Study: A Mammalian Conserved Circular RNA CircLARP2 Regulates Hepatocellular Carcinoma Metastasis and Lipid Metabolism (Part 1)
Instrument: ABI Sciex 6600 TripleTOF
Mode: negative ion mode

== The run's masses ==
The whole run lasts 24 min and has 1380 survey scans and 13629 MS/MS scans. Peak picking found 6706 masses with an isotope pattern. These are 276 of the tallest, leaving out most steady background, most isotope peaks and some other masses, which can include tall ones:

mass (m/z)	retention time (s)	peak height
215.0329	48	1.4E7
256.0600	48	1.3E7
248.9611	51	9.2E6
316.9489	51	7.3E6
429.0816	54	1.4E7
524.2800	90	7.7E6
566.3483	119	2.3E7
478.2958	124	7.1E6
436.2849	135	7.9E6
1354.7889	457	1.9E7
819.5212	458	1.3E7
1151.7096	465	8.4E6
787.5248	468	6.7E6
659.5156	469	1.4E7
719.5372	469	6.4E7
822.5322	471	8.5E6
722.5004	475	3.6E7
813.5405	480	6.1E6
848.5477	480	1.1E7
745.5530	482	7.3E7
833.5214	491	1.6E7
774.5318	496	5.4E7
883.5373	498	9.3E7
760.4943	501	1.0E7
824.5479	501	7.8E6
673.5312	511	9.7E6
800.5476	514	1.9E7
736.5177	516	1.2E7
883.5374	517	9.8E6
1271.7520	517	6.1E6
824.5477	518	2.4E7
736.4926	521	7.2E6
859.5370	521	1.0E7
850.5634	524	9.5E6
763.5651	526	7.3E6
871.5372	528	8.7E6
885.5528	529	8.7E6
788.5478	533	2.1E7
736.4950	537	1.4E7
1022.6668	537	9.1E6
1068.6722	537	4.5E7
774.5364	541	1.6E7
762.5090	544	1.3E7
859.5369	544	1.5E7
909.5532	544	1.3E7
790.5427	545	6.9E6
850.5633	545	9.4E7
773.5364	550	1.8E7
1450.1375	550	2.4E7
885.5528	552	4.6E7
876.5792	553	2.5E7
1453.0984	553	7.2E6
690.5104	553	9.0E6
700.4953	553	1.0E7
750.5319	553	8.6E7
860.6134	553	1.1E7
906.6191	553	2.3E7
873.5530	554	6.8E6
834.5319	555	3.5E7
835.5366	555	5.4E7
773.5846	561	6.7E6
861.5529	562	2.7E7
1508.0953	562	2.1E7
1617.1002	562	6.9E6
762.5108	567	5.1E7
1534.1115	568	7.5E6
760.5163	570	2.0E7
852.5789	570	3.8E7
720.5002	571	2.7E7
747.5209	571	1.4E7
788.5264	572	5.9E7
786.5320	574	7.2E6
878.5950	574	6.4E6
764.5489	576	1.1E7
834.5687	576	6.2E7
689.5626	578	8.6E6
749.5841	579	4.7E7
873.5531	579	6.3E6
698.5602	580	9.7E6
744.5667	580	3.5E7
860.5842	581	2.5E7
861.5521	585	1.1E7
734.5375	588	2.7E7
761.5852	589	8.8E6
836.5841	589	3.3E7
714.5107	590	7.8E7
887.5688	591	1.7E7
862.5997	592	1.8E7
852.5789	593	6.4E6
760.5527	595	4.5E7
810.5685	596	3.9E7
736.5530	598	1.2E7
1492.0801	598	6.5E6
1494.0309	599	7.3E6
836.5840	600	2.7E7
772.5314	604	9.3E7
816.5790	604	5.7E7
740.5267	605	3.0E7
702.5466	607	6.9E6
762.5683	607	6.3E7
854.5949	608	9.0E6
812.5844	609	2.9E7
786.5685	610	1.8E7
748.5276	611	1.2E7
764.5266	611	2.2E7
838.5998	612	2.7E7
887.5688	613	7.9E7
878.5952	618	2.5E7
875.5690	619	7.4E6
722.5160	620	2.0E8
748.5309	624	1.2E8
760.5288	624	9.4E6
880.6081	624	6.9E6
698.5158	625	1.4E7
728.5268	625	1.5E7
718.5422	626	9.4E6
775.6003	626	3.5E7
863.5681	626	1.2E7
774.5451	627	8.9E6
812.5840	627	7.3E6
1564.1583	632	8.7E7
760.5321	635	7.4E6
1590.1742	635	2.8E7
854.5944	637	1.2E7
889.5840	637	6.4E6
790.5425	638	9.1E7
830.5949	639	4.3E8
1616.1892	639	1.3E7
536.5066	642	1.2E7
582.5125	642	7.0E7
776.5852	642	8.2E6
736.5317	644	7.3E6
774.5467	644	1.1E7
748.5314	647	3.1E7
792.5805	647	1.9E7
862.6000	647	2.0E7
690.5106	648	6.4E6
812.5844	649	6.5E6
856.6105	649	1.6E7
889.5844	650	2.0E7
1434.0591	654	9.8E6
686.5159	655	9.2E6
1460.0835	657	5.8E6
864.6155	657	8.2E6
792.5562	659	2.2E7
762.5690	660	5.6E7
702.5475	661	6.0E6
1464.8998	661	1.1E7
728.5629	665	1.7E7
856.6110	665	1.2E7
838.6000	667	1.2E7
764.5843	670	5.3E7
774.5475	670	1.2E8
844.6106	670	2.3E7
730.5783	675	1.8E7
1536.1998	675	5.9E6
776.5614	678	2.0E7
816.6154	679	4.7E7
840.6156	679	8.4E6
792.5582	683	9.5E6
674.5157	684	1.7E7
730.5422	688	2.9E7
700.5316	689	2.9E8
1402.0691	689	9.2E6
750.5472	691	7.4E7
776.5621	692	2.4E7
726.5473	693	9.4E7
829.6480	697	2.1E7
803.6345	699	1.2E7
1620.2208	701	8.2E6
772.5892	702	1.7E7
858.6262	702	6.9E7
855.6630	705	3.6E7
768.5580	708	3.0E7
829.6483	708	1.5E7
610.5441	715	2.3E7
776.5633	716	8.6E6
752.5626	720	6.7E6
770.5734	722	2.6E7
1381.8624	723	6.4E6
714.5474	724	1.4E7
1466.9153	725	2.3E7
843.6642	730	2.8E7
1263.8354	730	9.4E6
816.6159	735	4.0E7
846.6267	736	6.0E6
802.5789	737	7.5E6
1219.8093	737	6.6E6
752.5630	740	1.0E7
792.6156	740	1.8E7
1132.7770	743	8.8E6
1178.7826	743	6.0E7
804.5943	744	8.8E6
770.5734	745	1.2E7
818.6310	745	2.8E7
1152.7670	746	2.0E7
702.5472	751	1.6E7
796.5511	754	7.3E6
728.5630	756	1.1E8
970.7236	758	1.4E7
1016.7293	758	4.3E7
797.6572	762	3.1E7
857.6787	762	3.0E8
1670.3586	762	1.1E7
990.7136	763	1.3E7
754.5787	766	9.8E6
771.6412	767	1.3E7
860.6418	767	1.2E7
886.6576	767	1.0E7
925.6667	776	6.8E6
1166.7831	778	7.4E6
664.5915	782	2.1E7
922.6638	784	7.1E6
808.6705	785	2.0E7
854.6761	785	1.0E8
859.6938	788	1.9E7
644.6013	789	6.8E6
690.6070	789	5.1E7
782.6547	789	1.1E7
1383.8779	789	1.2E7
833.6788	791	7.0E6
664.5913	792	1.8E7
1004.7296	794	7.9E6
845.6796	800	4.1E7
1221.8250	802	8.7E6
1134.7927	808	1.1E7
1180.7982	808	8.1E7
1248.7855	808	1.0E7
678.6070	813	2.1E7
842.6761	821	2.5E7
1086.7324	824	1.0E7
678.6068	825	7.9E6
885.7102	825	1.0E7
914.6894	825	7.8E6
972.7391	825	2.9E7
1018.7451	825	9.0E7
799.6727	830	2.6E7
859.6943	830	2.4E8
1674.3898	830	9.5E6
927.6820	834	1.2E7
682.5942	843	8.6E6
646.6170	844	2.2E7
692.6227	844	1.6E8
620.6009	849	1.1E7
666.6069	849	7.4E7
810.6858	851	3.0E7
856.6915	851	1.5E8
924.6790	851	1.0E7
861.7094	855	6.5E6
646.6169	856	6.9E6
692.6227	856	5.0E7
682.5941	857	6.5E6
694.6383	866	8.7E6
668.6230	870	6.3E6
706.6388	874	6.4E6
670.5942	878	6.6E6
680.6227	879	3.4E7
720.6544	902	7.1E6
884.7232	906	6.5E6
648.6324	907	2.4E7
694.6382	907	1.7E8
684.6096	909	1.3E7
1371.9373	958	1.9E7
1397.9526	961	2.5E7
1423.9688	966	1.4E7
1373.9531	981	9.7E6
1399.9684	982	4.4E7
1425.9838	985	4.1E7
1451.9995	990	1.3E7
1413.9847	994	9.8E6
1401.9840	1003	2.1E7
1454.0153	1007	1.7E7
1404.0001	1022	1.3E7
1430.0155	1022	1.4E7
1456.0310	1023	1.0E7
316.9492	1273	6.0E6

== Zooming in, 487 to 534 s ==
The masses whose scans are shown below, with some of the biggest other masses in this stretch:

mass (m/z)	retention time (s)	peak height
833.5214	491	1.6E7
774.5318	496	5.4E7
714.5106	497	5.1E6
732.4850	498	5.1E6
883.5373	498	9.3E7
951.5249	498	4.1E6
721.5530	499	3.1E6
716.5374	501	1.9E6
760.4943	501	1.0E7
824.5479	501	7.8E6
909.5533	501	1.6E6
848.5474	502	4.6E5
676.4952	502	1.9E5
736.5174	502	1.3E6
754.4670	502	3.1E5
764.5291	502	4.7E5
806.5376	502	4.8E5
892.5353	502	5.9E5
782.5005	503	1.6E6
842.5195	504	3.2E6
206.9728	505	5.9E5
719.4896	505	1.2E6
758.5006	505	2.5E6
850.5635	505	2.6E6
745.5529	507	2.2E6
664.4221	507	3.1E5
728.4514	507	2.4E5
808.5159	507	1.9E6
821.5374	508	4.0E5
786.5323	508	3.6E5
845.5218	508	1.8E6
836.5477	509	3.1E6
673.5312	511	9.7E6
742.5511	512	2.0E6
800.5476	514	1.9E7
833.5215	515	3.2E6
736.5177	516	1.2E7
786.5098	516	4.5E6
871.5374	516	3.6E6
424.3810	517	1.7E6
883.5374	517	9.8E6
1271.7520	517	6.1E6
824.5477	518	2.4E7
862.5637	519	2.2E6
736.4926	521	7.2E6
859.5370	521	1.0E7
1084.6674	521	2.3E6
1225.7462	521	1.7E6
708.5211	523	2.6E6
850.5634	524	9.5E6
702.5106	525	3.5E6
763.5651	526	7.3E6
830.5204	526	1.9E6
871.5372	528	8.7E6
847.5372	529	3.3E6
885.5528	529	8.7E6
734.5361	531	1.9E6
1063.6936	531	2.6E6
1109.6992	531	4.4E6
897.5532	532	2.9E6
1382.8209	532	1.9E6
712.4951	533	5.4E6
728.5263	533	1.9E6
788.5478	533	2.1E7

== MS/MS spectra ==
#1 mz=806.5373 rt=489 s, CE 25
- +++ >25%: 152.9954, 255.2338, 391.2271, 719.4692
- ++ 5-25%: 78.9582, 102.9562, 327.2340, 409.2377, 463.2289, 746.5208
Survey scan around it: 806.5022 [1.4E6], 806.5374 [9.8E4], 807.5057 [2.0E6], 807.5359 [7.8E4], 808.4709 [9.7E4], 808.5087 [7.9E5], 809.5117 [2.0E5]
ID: Ion formula probably C45H77NO9P-. Another ion of the same compound would help confirm this. (p = 0.67) The spectrum may be mixed.
Annotated peaks:
  152.9954 C3H6O5P-
  255.2338 C16H31O2-
  327.2340 C22H31O2-
  391.2271 C19H36O6P-
  409.2377 C19H38O7P-
  719.4692 C41H68O8P- (loss of C4H9NO)

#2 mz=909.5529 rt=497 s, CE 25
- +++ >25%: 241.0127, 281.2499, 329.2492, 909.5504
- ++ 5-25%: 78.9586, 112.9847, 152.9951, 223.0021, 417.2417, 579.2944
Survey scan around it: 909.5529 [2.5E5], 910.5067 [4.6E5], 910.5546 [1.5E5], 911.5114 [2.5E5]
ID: [M-H]- of PI 18:1_22:5, C49H83O13P (rule-based lipid annotation).
Annotated peaks:
  78.9586 O3P-
  223.0021 C6H8O7P-
  241.0127 C6H10O8P-
  281.2499 C18H33O2-
  329.2492 C22H33O2-
  417.2417 C21H38O6P-
  579.2944 C27H48O11P-
  909.5504 precursor

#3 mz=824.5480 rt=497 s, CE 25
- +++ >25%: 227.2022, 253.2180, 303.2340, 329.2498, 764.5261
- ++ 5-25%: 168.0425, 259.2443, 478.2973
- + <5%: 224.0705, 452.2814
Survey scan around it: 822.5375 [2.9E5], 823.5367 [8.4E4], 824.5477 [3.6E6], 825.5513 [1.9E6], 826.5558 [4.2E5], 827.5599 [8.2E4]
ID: [M+HCOO]- of PC 36:5, C44H78NO8P (rule-based lipid annotation).
Annotated peaks:
  227.2022 C14H27O2-
  253.2180 C16H29O2-
  259.2443 C19H31-
  303.2340 C20H31O2-
  329.2498 C22H33O2-
  764.5261 C43H75NO8P- (loss of C2H4O2)

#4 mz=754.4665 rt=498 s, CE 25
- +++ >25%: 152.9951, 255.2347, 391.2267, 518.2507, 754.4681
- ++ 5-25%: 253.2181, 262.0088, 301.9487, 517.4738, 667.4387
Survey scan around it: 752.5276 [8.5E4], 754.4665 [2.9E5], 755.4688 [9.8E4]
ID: A weak lead: PS 32:1, C38H72NO10P, [M+Na-2H]-. Another ion of the same compound would help confirm this. (p = 0.54).
Annotated peaks:
  253.2181 C16H29O2-
  255.2347 C16H31O2-
  518.2507 C22H42NNaO9P-
  667.4387 C37H64O8P-
  754.4681 precursor

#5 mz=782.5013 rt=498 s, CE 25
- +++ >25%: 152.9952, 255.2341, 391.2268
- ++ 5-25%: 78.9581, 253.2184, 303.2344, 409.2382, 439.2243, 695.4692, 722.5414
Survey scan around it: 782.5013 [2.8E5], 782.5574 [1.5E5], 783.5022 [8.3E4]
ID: Lipid: PS 16:0_20:4 (C42H74NO10P, [M-H]-).
Annotated peaks:
  253.2184 C16H29O2-
  255.2341 C16H31O2-
  303.2344 C20H31O2-
  391.2268 C19H36O6P-
  409.2382 C19H38O7P-
  695.4692 C39H68O8P- (loss of C3H5NO2)

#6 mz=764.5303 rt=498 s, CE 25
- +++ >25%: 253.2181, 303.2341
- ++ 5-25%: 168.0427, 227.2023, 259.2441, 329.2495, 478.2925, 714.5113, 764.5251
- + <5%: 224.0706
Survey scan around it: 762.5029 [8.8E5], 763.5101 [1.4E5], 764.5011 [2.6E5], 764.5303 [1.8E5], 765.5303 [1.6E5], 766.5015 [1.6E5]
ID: Elutes with scan 3, whose fragments include this mass, so it may be a piece formed before the scan. Without that clue: C43H75NO8P-; most likely C43H76NO8P as [M-H]-. No structure assigned. (p = 0.95) Likely class: Glycerophospholipids. The spectrum may be mixed.
Annotated peaks:
  168.0427 C4H11NO4P-
  224.0706 C7H15NO5P-
  227.2023 C14H27O2-
  253.2181 C16H29O2-
  259.2441 C19H31-
  303.2341 C20H31O2-
  329.2495 C22H33O2-
  714.5113 C39H73NO8P- (loss of C4H2)
  764.5251 precursor
Candidates for C43H76NO8P [M-H]-, with the chance of each:
  CCCCCC=CCC=CCC=CCC=CCCCC(=O)OC(COC(=O)CCCCCCCC=CCCCCCC)COP(=O)(O)OCCN(C)C (0.29)
  CCCCCC=CCC=CCC=CCC=CCCCC(=O)OCC(COP(=O)(O)OCCN(C)C)OC(=O)CCCCCCCC=CCCCCCC (0.17)
  none of these (0.54)

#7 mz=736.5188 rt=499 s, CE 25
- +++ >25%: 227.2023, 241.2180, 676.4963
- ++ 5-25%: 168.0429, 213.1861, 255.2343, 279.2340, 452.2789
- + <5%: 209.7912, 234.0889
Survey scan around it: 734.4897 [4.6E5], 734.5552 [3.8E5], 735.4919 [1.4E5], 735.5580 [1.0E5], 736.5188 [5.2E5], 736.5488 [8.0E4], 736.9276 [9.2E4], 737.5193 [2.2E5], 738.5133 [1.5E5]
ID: phosphatidylcholine; PC 14:0_15:0; C37H74NO8P; [M+HCOO]-.
Annotated peaks:
  168.0429 C4H11NO4P-
  213.1861 C13H25O2-
  227.2023 C14H27O2-
  241.2180 C15H29O2-
  255.2343 C16H31O2-
  279.2340 C18H31O2-
  452.2789 C21H43NO7P-
  676.4963 C36H71NO8P- (loss of C2H4O2)

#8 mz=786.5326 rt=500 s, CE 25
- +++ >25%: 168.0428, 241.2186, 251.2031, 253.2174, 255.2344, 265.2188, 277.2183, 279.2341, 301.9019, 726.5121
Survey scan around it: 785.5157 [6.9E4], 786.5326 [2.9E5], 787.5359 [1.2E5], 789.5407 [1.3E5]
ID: Level 3: PC 33:3 | C41H76NO8P | [M+HCOO]-.
Annotated peaks:
  168.0428 C4H11NO4P-
  241.2186 C15H29O2-
  251.2031 C16H27O2-
  253.2174 C16H29O2-
  255.2344 C16H31O2-
  265.2188 C17H29O2-
  277.2183 C18H29O2-
  279.2341 C18H31O2-
  726.5121 C40H73NO8P- (loss of C2H4O2)

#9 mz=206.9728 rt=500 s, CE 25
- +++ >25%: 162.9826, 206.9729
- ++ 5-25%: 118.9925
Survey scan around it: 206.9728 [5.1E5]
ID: Likely inorganic or metal-containing ion. (p = 0.80)

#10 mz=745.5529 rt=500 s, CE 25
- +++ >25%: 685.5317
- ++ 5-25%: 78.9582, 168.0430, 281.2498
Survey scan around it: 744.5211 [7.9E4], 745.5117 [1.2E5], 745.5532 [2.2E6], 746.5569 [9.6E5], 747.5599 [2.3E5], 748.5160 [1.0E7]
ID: Fragments are those of a sphingomyelin. Mass fits SM 34:2;O2, C39H77N2O6P, as [M+HCOO]-.
Annotated peaks:
  168.0430 C4H11NO4P-
  281.2498 C18H33O2-
  685.5317 C38H74N2O6P- (loss of C2H4O2)

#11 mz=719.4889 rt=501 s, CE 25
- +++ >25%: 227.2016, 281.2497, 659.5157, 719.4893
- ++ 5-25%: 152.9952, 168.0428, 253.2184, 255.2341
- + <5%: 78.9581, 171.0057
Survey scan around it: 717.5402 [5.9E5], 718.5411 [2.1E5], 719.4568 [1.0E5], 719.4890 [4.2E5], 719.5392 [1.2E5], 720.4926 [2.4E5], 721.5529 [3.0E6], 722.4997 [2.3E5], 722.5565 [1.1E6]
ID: Level 3: PG 32:1 | C38H73O10P | [M-H]-.
Annotated peaks:
  227.2016 C14H27O2-
  253.2184 C16H29O2-
  255.2341 C16H31O2-
  281.2497 C18H33O2-
  719.4893 precursor

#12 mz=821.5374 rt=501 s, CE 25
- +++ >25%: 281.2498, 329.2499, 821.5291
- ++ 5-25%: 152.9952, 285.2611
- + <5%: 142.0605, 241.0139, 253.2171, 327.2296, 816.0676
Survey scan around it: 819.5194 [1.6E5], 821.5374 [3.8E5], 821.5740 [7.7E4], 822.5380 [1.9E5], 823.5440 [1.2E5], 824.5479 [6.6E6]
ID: Lipid: PG 18:1_22:5 (C46H79O10P, [M-H]-).
Annotated peaks:
  253.2171 C16H29O2-
  281.2498 C18H33O2-
  329.2499 C22H33O2-
  821.5291 precursor

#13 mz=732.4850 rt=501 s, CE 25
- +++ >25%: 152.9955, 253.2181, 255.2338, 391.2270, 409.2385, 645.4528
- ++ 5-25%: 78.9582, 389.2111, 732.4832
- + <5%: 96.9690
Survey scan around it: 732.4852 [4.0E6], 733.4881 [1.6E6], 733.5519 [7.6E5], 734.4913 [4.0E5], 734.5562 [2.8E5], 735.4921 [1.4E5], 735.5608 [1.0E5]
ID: Appears at about the same time as scan 4, and the two masses fit one molecule, C38H72NO10P, as [M+Na-2H]- there and [M-H]- here. Level 3: PS 16:0_16:1 | C38H72NO10P | [M-H]-.
Annotated peaks:
  152.9955 C3H6O5P-
  253.2181 C16H29O2-
  255.2338 C16H31O2-
  389.2111 C19H34O6P-
  391.2270 C19H36O6P-
  409.2385 C19H38O7P-
  645.4528 C35H66O8P- (loss of C3H5NO2)
  732.4832 precursor

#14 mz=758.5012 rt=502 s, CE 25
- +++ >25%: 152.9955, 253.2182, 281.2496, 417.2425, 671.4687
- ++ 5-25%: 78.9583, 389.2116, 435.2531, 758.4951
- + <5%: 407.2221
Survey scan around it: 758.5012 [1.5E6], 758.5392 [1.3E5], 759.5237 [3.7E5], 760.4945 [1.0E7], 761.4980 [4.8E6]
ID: [M-H]- of PS 16:1_18:1, C40H74NO10P (rule-based lipid annotation).
Annotated peaks:
  152.9955 C3H6O5P-
  253.2182 C16H29O2-
  281.2496 C18H33O2-
  389.2116 C19H34O6P-
  417.2425 C21H38O6P-
  435.2531 C21H40O7P-
  671.4687 C37H68O8P- (loss of C3H5NO2)
  758.4951 precursor

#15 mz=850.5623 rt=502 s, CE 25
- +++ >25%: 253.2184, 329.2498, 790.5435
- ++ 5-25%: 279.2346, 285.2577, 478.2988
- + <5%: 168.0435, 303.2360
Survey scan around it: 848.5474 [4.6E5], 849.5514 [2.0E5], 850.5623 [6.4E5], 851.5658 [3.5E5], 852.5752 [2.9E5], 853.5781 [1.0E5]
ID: Lipid: PC 16:1_22:5 (C46H80NO8P, [M+HCOO]-). Chain lengths come from the fragments; sn-positions and double-bond positions are open.
Annotated peaks:
  253.2184 C16H29O2-
  279.2346 C18H31O2-
  329.2498 C22H33O2-
  790.5435 C45H77NO8P- (loss of C2H4O2)

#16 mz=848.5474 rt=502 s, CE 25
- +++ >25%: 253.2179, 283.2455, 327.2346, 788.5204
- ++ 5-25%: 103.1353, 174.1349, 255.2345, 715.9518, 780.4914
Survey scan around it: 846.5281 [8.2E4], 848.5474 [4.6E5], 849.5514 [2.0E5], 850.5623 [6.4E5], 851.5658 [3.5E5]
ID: C47H79NO10P-; most likely C46H78NO8P as [M+HCOO]-. No structure assigned. (p = 0.97).
Annotated peaks:
  253.2179 C16H29O2-
  255.2345 C16H31O2-
  327.2346 C22H31O2-

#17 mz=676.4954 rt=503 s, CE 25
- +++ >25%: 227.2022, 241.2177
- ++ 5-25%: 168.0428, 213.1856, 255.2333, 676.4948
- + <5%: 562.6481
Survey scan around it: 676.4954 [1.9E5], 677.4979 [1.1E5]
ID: Comes out with scan 7, which has this ion among its fragments, so it may be a piece formed before the scan. From this scan alone: C36H71NO8P-; most likely C36H72NO8P as [M-H]-. No structure assigned. (p = 1.00). Likely class: Glycerophospholipids.
Annotated peaks:
  168.0428 C4H11NO4P-
  227.2022 C14H27O2-
  241.2177 C15H29O2-
  255.2333 C16H31O2-
  676.4948 precursor
Candidates for C36H72NO8P [M-H]-, with the chance of each:
  CCCCCCCCCCCCCCC(=O)OC(COC(=O)CCCCCCCCCCCCC)COP(=O)(O)OCCN(C)C (0.13)
  CCCCCCCCCCCCCCC(=O)OCC(COP(=O)(O)OCCN(C)C)OC(=O)CCCCCCCCCCCCC (0.12)
  none of these (0.75)

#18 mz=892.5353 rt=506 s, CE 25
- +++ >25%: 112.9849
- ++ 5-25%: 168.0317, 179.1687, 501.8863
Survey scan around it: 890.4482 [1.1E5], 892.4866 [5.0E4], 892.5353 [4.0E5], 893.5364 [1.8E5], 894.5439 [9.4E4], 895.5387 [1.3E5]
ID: Appears at about the same time as scan 3, and the two masses fit one molecule, C44H78NO8P, as [M+HCOO]- there and [M+HCOO+HCOONa]- here. That would make the ion C46H80NNaO12P-.

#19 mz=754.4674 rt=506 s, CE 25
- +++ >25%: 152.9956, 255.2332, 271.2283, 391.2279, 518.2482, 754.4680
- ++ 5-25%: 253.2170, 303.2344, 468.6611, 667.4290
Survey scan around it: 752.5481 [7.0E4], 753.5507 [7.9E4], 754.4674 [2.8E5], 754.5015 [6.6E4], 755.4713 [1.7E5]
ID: Elutes with scan 13, and together they fit one molecule, C38H72NO10P, as [M-H]- there and [M+Na-2H]- here. A weak lead: PS 32:1, C38H72NO10P, [M+Na-2H]-. Another ion of the same compound would help confirm this. (p = 0.55).
Annotated peaks:
  255.2332 C16H31O2-
  271.2283 C16H31O3-
  303.2344 C20H31O2-
  754.4680 precursor

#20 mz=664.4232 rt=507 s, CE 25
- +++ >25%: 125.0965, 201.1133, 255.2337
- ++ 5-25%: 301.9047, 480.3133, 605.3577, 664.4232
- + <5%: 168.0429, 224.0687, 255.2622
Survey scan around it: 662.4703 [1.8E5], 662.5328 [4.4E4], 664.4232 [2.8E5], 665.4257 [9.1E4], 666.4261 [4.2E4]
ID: C33H63NO10P-; most likely C33H64NO10P as [M-H]-. No structure assigned. (p = 0.99). Likely class: Glycerophospholipids.
Annotated peaks:
  168.0429 C4H11NO4P-
  201.1133 C10H17O4-
  255.2337 C16H31O2-
  664.4232 precursor

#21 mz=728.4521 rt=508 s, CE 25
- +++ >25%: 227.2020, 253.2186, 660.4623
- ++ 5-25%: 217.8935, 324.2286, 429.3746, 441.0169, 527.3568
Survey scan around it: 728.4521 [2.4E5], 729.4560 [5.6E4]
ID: Tentative formulas, best first: C40H62N3O9- 0.23. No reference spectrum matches.

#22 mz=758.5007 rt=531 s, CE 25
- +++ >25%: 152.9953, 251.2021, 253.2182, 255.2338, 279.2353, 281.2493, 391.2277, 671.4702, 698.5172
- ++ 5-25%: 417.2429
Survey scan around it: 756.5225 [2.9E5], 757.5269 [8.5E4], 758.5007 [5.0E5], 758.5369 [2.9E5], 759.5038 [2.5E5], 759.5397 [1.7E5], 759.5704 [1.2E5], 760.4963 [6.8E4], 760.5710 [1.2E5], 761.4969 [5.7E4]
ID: phosphatidylserine; PS 34:2; C40H74NO10P; [M-H]-.
Annotated peaks:
  251.2021 C16H27O2-
  253.2182 C16H29O2-
  255.2338 C16H31O2-
  281.2493 C18H33O2-
  391.2277 C19H36O6P-
  417.2429 C21H38O6P-

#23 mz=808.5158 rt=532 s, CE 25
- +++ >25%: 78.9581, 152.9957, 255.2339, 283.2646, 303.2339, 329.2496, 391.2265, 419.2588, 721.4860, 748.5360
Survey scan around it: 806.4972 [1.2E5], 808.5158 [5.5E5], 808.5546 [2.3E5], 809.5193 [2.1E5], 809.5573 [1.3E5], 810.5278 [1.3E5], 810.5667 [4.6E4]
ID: This mass peaks at the same time as that of scan 8, and the two masses fit one molecule, C41H76NO8P, as [M+HCOO]- there and [M-H+HCOONa]- here. Going by this scan only: [M-H]- of PS 38:5, C44H76NO10P (rule-based lipid annotation).
Annotated peaks:
  152.9957 C3H6O5P-
  255.2339 C16H31O2-
  283.2646 C18H35O2-
  303.2339 C20H31O2-
  329.2496 C22H33O2-
  391.2265 C19H36O6P-
  419.2588 C21H40O6P-

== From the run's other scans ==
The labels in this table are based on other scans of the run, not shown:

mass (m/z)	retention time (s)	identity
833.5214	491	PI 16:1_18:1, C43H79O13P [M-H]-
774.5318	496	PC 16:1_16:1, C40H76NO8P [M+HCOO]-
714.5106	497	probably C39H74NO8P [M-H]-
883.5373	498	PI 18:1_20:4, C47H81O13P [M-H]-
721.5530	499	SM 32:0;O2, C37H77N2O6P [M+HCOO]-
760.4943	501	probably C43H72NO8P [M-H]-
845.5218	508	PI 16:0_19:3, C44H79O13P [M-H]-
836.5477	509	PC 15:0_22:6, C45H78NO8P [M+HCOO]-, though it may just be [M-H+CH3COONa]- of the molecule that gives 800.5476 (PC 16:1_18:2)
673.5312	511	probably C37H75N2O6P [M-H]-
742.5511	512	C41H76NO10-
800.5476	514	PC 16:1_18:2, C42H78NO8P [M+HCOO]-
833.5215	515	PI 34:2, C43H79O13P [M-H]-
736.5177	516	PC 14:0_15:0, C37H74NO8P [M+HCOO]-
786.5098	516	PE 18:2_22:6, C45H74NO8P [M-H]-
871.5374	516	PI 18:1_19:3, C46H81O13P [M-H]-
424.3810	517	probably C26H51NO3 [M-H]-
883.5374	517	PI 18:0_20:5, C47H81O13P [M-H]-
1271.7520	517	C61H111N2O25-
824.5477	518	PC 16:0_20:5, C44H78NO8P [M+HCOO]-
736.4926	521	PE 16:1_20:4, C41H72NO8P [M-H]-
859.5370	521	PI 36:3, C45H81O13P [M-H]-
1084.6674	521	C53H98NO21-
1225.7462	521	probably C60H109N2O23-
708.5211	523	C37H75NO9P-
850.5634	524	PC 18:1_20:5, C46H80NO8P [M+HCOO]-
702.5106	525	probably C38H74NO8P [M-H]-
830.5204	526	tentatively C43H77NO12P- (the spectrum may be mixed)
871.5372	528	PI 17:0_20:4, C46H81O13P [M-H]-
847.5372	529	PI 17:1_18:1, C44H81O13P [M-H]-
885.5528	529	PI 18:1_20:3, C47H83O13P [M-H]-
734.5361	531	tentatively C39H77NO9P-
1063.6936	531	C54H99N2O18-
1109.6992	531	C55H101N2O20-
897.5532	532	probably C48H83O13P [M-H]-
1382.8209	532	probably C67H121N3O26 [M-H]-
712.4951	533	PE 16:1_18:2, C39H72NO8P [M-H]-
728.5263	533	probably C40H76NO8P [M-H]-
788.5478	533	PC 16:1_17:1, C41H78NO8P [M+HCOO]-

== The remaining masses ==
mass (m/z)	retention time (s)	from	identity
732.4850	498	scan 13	PS 16:0_16:1, C38H72NO10P [M-H]-
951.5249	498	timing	probably [M-H+HCOONa]- of the molecule that gives 883.5373 (PI 18:1_20:4)
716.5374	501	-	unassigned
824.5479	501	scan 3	PC 36:5, C44H78NO8P [M+HCOO]-
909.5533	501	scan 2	PI 18:1_22:5, C49H83O13P [M-H]-
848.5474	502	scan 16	probably C46H78NO8P [M+HCOO]-
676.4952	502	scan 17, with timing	C36H71NO8P-, probably an in-source fragment of the molecule that gives 736.5174 (PC 14:0_15:0)
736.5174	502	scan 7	PC 14:0_15:0, C37H74NO8P [M+HCOO]-
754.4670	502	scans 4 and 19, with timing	probably [M+Na-2H]- of the molecule that gives 732.4850 (PS 16:0_16:1)
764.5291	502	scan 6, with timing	C43H75NO8P-, probably an in-source fragment of the molecule that gives 824.5479 (PC 36:5)
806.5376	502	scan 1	tentatively C45H77NO9P- (the spectrum may be mixed)
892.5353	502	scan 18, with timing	probably [M+HCOO+HCOONa]- of the molecule that gives 824.5479 (PC 36:5)
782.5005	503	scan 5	PS 16:0_20:4, C42H74NO10P [M-H]-
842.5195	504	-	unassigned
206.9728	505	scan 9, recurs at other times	probably an inorganic or metal-containing ion (perhaps background, or a peak's tail)
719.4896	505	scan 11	PG 32:1 or its isomer BMP, C38H73O10P [M-H]-
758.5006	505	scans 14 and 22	PS 16:1_18:1, C40H74NO10P [M-H]-
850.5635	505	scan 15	PC 16:1_22:5, C46H80NO8P [M+HCOO]-
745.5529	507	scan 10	SM 34:2;O2, C39H77N2O6P [M+HCOO]-
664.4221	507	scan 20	probably C33H64NO10P [M-H]-
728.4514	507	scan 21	unassigned
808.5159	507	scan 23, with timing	PS 38:5, C44H76NO10P [M-H]-, though it may just be [M-H+HCOONa]- of the molecule that gives 786.5323 (PC 33:3)
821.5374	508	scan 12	PG 18:1_22:5 or its isomer BMP, C46H79O10P [M-H]-
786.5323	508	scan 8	PC 33:3, C41H76NO8P [M+HCOO]-
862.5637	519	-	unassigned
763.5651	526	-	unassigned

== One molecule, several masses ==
- At 498 s, 2 masses probably come from one molecule, PS 16:0_16:1 (C38H72NO10P): 732.4850 [M-H]- and 754.4670 [M+Na-2H]-.
- At 498 s, 2 masses probably come from one molecule, PI 18:1_20:4 (C47H81O13P): 883.5373 [M-H]- and 951.5249 [M-H+HCOONa]-.
- At 501 s, 3 masses probably come from one molecule, PC 36:5 (C44H78NO8P): 824.5479 [M+HCOO]-, 892.5353 [M+HCOO+HCOONa]- and 764.5291 fragment.
- At 502 s, 2 masses probably come from one molecule, PC 14:0_15:0 (C37H74NO8P): 736.5174 [M+HCOO]- and 676.4952 fragment.